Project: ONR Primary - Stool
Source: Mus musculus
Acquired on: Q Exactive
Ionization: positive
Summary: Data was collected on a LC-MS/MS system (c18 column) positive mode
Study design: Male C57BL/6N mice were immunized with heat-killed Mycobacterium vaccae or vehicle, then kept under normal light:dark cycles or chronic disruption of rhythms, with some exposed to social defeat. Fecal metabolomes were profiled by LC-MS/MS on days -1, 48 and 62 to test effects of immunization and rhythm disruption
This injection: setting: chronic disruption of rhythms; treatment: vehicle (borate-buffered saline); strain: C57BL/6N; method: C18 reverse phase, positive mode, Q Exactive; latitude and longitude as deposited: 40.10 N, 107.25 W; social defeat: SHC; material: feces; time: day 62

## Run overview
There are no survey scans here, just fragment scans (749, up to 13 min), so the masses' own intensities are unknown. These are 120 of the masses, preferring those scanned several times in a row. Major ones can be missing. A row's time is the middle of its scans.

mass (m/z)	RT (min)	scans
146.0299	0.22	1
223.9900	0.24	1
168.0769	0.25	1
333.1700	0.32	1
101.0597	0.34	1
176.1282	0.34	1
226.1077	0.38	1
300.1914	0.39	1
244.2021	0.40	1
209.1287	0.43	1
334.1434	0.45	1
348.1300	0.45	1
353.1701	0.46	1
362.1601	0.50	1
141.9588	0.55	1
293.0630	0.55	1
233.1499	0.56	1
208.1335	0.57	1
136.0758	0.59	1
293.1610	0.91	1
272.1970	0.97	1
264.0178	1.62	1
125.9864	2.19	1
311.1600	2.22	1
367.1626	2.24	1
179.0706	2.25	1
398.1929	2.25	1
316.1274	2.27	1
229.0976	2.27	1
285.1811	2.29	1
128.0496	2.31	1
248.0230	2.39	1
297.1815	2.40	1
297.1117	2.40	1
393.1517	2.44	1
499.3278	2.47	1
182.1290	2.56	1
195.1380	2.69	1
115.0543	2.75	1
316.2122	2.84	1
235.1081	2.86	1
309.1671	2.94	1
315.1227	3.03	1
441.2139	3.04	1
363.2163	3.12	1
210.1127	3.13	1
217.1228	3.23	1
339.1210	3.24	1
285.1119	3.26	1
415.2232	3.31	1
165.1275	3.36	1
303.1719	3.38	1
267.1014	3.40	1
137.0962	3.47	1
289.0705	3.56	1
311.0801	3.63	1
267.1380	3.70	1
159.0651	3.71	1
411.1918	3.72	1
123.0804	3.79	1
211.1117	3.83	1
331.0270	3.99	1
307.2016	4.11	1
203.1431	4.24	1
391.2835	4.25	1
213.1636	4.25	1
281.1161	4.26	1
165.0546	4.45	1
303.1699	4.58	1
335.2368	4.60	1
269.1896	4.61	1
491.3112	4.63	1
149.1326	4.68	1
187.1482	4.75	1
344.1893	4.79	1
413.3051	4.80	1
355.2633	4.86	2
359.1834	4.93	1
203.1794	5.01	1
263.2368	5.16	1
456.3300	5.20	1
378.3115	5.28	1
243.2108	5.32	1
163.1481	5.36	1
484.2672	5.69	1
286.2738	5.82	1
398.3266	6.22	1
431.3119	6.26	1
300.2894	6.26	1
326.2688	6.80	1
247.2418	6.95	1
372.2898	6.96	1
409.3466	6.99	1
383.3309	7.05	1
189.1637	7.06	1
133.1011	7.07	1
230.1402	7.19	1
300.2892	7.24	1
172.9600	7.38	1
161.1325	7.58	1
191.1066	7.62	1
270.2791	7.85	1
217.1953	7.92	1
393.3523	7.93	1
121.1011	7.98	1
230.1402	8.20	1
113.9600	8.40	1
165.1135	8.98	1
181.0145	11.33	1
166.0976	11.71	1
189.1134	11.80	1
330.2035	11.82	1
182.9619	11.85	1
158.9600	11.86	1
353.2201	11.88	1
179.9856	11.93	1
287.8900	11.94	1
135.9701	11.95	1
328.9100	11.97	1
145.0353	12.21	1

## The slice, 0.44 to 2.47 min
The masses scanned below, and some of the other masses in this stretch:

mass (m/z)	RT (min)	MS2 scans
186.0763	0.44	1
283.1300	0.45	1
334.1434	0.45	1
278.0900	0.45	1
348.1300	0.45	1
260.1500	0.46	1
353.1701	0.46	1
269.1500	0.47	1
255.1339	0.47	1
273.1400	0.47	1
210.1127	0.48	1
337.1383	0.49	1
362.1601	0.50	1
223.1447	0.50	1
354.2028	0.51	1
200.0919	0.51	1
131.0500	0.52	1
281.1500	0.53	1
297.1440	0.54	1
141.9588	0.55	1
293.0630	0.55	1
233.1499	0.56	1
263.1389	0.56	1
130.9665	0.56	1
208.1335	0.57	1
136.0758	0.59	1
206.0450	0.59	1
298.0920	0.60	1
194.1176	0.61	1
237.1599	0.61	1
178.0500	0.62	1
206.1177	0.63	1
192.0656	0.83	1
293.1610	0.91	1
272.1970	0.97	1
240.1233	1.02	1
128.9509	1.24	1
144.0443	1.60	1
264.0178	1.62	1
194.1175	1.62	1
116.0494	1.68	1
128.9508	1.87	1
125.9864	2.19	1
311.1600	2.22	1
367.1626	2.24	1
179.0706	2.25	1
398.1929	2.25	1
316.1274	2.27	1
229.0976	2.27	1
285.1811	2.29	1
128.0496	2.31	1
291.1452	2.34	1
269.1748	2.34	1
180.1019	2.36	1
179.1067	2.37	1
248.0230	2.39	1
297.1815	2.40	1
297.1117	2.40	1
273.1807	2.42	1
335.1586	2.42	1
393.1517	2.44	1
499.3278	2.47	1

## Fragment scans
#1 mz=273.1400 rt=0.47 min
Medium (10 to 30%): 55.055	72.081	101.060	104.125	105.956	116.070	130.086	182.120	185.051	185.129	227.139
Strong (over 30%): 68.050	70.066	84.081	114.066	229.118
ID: Small ions: 130.086 C6H12NO2+, 116.070 C5H10NO2+, 114.066 C4H8N3O+, 84.081 C5H10N+, 72.081 C4H10N+, 70.066 C4H8N+, 68.050 C4H6N+.

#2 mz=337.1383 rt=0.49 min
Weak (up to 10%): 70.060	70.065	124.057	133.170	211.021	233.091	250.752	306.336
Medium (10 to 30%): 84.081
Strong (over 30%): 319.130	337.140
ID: Small ions: 84.081 C5H10N+, 70.065 C4H8N+. Formula candidates: C16H21N2O6+ 0.48.

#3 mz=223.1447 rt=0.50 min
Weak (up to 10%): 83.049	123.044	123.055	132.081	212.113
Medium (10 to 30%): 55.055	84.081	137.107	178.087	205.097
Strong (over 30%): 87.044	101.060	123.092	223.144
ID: Best ion formula, uncertain: C12H19N2O2+. This scan alone may not settle the call.
Peaks: 223.144: C12H19N2O2+ (precursor); 178.087: C10H12NO2+ (loss of C2H7N); 137.107: C8H13N2+ (loss of C4H6O2); 132.081: C9H10N+ (loss of C3H9NO2); 123.092: C7H11N2+; 123.055: C6H7N2O+; 123.044: C7H7O2+; 101.060: C5H9O2+; 87.044: C4H7O2+; 84.081: C5H10N+; 83.049: C5H7O+; 55.055: C4H7+

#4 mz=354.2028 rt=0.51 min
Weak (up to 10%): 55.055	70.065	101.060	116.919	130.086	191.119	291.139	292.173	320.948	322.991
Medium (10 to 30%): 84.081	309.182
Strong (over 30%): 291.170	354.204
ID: Best ion formula, uncertain: C17H28N3O5+.
Peaks: 354.204: C17H28N3O5+ (precursor); 309.182: C16H25N2O4+ (loss of CH3NO); 291.170: C16H23N2O3+ (loss of CH5NO2); 191.119: C11H15N2O+; 130.086: C6H12NO2+; 101.060: C5H9O2+; 84.081: C5H10N+; 70.065: C4H8N+; 55.055: C4H7+

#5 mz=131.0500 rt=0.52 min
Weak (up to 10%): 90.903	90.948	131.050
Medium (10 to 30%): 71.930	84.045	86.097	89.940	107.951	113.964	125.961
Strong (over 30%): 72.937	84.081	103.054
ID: Losses from the precursor: CO to 103.054. Small ions: 103.054 C8H7+, 84.081 C5H10N+.

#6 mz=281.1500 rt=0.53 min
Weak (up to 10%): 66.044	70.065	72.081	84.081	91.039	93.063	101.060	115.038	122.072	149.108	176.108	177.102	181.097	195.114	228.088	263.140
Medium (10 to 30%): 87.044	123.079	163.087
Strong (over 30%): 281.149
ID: Composition C14H21N2O4+; not identified further. This scan alone may not settle the call.
Peaks: 281.149: C14H21N2O4+ (precursor); 263.140: C14H19N2O3+ (loss of H2O); 195.114: C10H15N2O2+ (loss of C4H6O2); 181.097: C9H13N2O2+; 177.102: C10H13N2O+; 176.108: C11H14NO+; 163.087: C9H11N2O+; 149.108: C9H13N2+; 115.038: C5H7O3+; 101.060: C5H9O2+; 91.039: C3H7O3+; 87.044: C4H7O2+; 84.081: C5H10N+; 72.081: C4H10N+; 70.065: C4H8N+

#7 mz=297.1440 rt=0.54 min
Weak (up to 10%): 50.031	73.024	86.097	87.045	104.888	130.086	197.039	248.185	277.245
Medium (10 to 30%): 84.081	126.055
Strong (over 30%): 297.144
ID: Ion C14H21N2O5+, likely [M+H]+ of C14H20N2O5; structure open. Likely class: Carboxylic acids and derivatives.
Peaks: 297.144: C14H21N2O5+ (precursor); 130.086: C6H12NO2+; 126.055: C6H8NO2+; 87.045: C4H7O2+; 86.097: C5H12N+; 84.081: C5H10N+
Chance of each structure: CC(=O)NC(CCCCn1ccc(=O)c(O)c1C)C(=O)O as [M+H]+ (in silico), p=0.07; CC(=O)NC(CCCCn1cc(O)c(=O)cc1C)C(=O)O as [M+H]+ (in silico), p=0.06; CC(=O)NC(CCCC[n+]1cc(O)cc(CO)c1)C(=O)O as [M]+, p=0.05; other, p=0.82

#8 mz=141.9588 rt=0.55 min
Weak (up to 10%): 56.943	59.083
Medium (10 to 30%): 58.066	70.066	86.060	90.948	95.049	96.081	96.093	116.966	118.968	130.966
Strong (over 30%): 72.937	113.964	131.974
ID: Likely inorganic or metal-containing ion.

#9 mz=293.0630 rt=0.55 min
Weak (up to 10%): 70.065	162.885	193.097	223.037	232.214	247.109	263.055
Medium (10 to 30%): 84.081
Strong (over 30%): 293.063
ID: Small ions: 84.081 C5H10N+, 70.065 C4H8N+.

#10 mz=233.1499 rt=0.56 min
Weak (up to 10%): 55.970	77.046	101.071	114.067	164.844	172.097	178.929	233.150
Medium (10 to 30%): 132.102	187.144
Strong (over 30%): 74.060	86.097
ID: Ion C10H21N2O4+, likely [M+H]+ of C10H20N2O4; structure open. Likely class: Carboxylic acids and derivatives.
Peaks: 233.150: C10H21N2O4+ (precursor); 187.144: C9H19N2O2+ (loss of CH2O2); 172.097: C8H14NO3+ (loss of C2H7NO); 132.102: C6H14NO2+; 101.071: C4H9N2O+; 86.097: C5H12N+; 74.060: C3H8NO+

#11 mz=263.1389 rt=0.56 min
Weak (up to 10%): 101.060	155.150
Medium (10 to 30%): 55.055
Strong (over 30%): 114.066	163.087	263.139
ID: Best ion formula, uncertain: C14H19N2O3+. Another ion of the same compound would help confirm this.

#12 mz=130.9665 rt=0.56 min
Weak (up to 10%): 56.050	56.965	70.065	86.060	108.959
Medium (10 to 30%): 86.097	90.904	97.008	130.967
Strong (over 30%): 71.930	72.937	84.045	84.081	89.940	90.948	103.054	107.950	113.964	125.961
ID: Probably not a sample metabolite as such: iron adduct ion, FeC2H5NO2+.

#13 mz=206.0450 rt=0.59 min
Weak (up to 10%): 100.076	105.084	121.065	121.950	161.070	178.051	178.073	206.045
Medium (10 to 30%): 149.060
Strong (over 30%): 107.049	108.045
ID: Best ion formula, uncertain: C10H8NO4+.
Peaks: 206.045: C10H8NO4+ (precursor); 178.051: C9H8NO3+ (loss of CO); 108.045: C6H6NO+ (loss of C4H2O3); 107.049: C7H7O+ (loss of C3HNO3)
Chance of each structure for C10H7NO4 [M+H]+: xanthurenic acid, O=C(O)c1cc(O)c2cccc(O)c2n1, p=0.42; other, p=0.58

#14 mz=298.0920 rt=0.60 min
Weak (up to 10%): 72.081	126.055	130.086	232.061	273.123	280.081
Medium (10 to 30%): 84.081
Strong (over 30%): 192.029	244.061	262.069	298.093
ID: Ion C13H16NO7+, likely [M+H]+ of C13H15NO7; structure open.
Peaks: 298.093: C13H16NO7+ (precursor); 280.081: C13H14NO6+ (loss of H2O); 244.061: C13H10NO4+ (loss of 3 H2O); 232.061: C12H10NO4+; 192.029: C9H6NO4+; 130.086: C6H12NO2+; 126.055: C6H8NO2+; 84.081: C5H10N+; 72.081: C4H10N+

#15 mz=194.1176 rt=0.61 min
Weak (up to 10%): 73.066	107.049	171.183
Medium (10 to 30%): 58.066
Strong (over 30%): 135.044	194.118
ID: [M]+ of C11H16NO2; best candidate, uncertain: (4-carboxyphenyl)methyl-trimethylazanium, C[N+](C)(C)Cc1ccc(C(=O)O)cc1.
Peaks: 194.118: C11H16NO2+ (precursor); 135.044: C8H7O2+ (loss of C3H9N); 107.049: C7H7O+ (loss of C4H9NO); 73.066: C4H9O+; 58.066: C3H8N+
Chance of each structure for C11H16NO2 [M]+: (4-carboxyphenyl)methyl-trimethylazanium, C[N+](C)(C)Cc1ccc(C(=O)O)cc1, p=0.58; (3-carboxyphenyl)methyl-trimethylazanium, C[N+](C)(C)Cc1cccc(C(=O)O)c1, p=0.06; other, p=0.36

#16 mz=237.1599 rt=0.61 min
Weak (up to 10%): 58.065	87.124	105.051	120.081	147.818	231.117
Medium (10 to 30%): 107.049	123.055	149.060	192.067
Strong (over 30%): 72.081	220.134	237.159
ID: [M+H]+ of C13H20N2O2; best candidate, uncertain: N-(4-aminobutyl)-3-(4-hydroxyphenyl)propanimidic acid, NCCCCNC(=O)CCc1ccc(O)cc1.
Peaks: 237.159: C13H21N2O2+ (precursor); 220.134: C13H18NO2+ (loss of NH3); 149.060: C9H9O2+ (loss of C4H12N2); 123.055: C6H7N2O+; 120.081: C8H10N+; 107.049: C7H7O+; 72.081: C4H10N+; 58.065: C3H8N+
Chance of each structure for C13H20N2O2 [M+H]+: N-(4-aminobutyl)-3-(4-hydroxyphenyl)propanimidic acid, NCCCCNC(=O)CCc1ccc(O)cc1, p=0.61; N-(4-aminobutyl)-3-(2-hydroxyphenyl)propanamide, NCCCCNC(=O)CCc1ccccc1O, p=0.04; other, p=0.35

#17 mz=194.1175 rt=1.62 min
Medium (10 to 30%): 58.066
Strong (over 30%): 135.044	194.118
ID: Ion C11H16NO2+, likely [M+H]+ of C11H15NO2; structure open.
Peaks: 194.118: C11H16NO2+ (precursor); 135.044: C8H7O2+ (loss of C3H9N); 58.066: C3H8N+
Chance of each structure for C11H15NO2 [M+H]+: 1,3-Benzodioxolylbutanamine, CCC(N)Cc1ccc2c(c1)OCO2, p=0.22; 3-[[ethyl(methyl)amino]methyl]benzoic acid, CCN(C)Cc1cccc(C(=O)O)c1, p=0.04; CNC(C)Cc1cccc(C(=O)O)c1 (in silico), p=0.03; other, p=0.71

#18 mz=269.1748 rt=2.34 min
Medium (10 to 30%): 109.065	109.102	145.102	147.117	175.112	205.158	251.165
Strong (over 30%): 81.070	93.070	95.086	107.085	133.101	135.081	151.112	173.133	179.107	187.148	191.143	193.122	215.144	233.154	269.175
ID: Ion C15H25O4+, likely [M+H]+ of C15H24O4; structure open.
Peaks: 269.175: C15H25O4+ (precursor); 251.165: C15H23O3+ (loss of H2O); 233.154: C15H21O2+ (loss of 2 H2O); 215.144: C15H19O+ (loss of 3 H2O); 205.158: C14H21O+ (loss of CH2O2 + H2O); 193.122: C12H17O2+ (loss of C3H8O2); 191.143: C13H19O+ (loss of C2H6O3); 187.148: C14H19+; 179.107: C11H15O2+ (loss of C4H10O2); 175.112: C12H15O+; 173.133: C13H17+; 151.112: C10H15O+; 147.117: C11H15+; 145.102: C11H13+; 135.081: C9H11O+; 133.101: C10H13+; 109.102: C8H13+; 109.065: C7H9O+; 107.085: C8H11+; 95.086: C7H11+; 93.070: C7H9+; 81.070: C6H9+
Chance of each structure for C15H24O4 [M+H]+: Deoxydihydro-artemisinin, CC1CCC2C(C)C(O)OC3OC4(C)CCC1C32O4, p=0.10; CC1CCC2C(C)COC3OC4(C)CCC1C32OO4, p=0.03; other, p=0.87

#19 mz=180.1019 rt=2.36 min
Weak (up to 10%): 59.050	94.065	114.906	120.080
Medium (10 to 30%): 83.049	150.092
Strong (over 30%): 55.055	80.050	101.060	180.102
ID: Composition C10H14NO2+; not identified further.
Peaks: 180.102: C10H14NO2+ (precursor); 150.092: C9H12NO+ (loss of CH2O); 120.080: C8H10N+ (loss of C2H4O2); 101.060: C5H9O2+ (loss of C5H5N); 94.065: C6H8N+ (loss of C4H6O2); 83.049: C5H7O+ (loss of C5H7NO); 80.050: C5H6N+; 59.050: C3H7O+; 55.055: C4H7+
Chance of each structure for C10H14NO2 [M]+: carboxybutylpyridinium, O=C(O)CCCC[n+]1ccccc1, p=0.29; other, p=0.71

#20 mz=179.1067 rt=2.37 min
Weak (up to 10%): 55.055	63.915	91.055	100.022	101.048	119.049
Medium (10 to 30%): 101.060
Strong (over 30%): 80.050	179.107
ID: Composition C11H15O2+; not identified further.

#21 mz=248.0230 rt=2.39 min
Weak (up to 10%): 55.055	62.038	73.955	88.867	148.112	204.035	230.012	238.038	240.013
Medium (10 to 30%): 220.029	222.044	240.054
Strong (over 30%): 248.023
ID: Probably not a sample metabolite as such: calcium adduct ion, CaC10H10NO4+.

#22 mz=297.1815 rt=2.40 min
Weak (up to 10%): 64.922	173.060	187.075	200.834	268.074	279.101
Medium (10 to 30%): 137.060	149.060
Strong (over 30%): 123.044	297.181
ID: Ion C15H25N2O4+, likely [M+H]+ of C15H24N2O4; structure open. This scan alone may not settle the call.
Peaks: 297.181: C15H25N2O4+ (precursor); 187.075: C12H11O2+; 149.060: C9H9O2+; 137.060: C8H9O2+; 123.044: C7H7O2+

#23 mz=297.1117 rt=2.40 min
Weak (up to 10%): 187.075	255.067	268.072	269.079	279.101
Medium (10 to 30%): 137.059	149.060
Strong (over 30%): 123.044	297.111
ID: Ion C18H17O4+, likely [M+H]+ of C18H16O4; structure open.
Peaks: 297.111: C18H17O4+ (precursor); 279.101: C18H15O3+ (loss of H2O); 255.067: C15H11O4+ (loss of C3H6); 187.075: C12H11O2+; 149.060: C9H9O2+; 137.059: C8H9O2+; 123.044: C7H7O2+
Chance of each structure for C18H16O4 [M+H]+: 5,6,6a,7-tetrahydrobenzo[a]anthracene-3,4,9,10-tetrol, Oc1cc2c(cc1O)CC1CCc3c(ccc(O)c3O)C1=C2, p=0.40; 5,6,11,12-tetrahydrotetracene-1,4,7,10-tetrol, Oc1ccc(O)c2c1CC1=C(C2)Cc2c(O)ccc(O)c2C1, p=0.05; other, p=0.55

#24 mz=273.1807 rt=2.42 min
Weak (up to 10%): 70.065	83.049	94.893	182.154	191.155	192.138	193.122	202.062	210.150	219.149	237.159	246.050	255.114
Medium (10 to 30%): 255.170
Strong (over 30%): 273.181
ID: Best ion formula, uncertain: C13H25N2O4+.
Peaks: 273.181: C13H25N2O4+ (precursor); 255.170: C13H23N2O3+ (loss of H2O); 237.159: C13H21N2O2+ (loss of 2 H2O); 219.149: C13H19N2O+ (loss of 3 H2O); 210.150: C12H20NO2+ (loss of CH5NO2); 193.122: C12H17O2+; 192.138: C12H18NO+; 191.155: C12H19N2+; 182.154: C11H20NO+ (loss of C2H5NO3); 83.049: C5H7O+; 70.065: C4H8N+

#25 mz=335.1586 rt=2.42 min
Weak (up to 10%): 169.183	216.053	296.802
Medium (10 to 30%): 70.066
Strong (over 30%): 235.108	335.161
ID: Best ion formula, uncertain: C17H23N2O5+. This scan alone may not settle the call.
Peaks: 335.161: C17H23N2O5+ (precursor); 235.108: C12H15N2O3+; 216.053: C11H8N2O3+•; 70.066: C4H8N+

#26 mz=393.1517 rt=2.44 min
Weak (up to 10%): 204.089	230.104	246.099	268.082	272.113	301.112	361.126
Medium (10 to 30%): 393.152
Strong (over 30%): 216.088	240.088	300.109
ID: [M+H]+ of C16H20N6O6; best candidate, uncertain: COC(=O)NC(C(=O)OC)C(O)Cc1c(C)nc2n(C)c3nc[nH]c3c(=O)n12.
Peaks: 393.152: C16H21N6O6+ (precursor); 361.126: C15H17N6O5+ (loss of CH4O); 300.109: C14H14N5O3+ (loss of C2H7NO3); 272.113: C12H18NO6+; 246.099: C11H12N5O2+; 240.088: C12H10N5O+; 216.088: C10H10N5O+; 204.089: C9H10N5O+
Chance of each structure for C16H20N6O6 [M+H]+: COC(=O)NC(C(=O)OC)C(O)Cc1c(C)nc2n(C)c3nc[nH]c3c(=O)n12, p=0.67; COC(=O)NC(CC(O)c1c(C)nc2n(C)c3nc[nH]c3c(=O)n12)C(=O)OC (in silico), p=0.03; other, p=0.30

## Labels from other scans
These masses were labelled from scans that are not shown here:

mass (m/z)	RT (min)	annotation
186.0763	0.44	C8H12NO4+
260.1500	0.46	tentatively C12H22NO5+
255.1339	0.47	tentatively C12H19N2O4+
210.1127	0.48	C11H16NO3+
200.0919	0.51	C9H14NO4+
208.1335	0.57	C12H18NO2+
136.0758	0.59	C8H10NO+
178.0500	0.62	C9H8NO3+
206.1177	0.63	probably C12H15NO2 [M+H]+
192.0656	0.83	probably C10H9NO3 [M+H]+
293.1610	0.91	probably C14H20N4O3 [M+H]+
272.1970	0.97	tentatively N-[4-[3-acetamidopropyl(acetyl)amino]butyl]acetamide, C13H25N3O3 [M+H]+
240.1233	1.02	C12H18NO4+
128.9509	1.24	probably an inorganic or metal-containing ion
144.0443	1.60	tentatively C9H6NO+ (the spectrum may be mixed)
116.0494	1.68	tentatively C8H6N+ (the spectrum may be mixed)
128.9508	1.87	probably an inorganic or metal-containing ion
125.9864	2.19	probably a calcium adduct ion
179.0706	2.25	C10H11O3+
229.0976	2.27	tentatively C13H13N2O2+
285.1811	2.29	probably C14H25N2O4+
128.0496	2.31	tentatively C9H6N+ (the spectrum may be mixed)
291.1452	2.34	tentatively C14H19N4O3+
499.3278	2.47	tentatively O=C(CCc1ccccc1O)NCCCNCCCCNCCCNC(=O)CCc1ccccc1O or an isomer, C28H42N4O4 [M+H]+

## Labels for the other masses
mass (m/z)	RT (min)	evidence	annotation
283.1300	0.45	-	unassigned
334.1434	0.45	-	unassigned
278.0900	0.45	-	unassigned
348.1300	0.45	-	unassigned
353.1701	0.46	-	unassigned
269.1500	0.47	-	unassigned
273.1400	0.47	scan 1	unassigned
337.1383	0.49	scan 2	unassigned
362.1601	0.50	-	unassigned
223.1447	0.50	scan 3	tentatively C12H19N2O2+
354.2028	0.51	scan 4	tentatively C17H28N3O5+
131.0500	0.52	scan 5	unassigned
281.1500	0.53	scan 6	probably C14H21N2O4+
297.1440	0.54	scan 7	probably C14H20N2O5 [M+H]+
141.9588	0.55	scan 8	probably an inorganic or metal-containing ion
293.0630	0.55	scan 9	unassigned
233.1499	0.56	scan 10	probably C10H20N2O4 [M+H]+
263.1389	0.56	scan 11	tentatively C14H19N2O3+
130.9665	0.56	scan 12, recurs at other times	probably an iron adduct ion (perhaps background, or a peak's tail)
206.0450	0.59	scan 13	tentatively C10H8NO4+
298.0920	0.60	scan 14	probably C13H15NO7 [M+H]+
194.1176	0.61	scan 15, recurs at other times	tentatively (4-carboxyphenyl)methyl-trimethylazanium, C11H16NO2 [M]+, usually a lab contaminant (perhaps background, or a peak's tail)
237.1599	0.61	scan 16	tentatively N-(4-aminobutyl)-3-(4-hydroxyphenyl)propanimidic acid, C13H20N2O2 [M+H]+
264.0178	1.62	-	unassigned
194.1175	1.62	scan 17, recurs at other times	probably C11H15NO2 [M+H]+ (perhaps background, or a peak's tail)
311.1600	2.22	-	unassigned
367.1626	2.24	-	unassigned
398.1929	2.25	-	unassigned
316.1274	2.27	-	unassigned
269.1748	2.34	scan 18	probably C15H24O4 [M+H]+
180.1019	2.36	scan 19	C10H14NO2+
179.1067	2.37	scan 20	probably C11H15O2+
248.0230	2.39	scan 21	probably a calcium adduct ion
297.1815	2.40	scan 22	probably C15H24N2O4 [M+H]+
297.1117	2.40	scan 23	probably C18H16O4 [M+H]+
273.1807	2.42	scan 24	tentatively C13H25N2O4+
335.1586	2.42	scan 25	tentatively C17H23N2O5+
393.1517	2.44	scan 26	tentatively COC(=O)NC(C(=O)OC)C(O)Cc1c(C)nc2n(C)c3nc[nH]c3c(=O)n12, C16H20N6O6 [M+H]+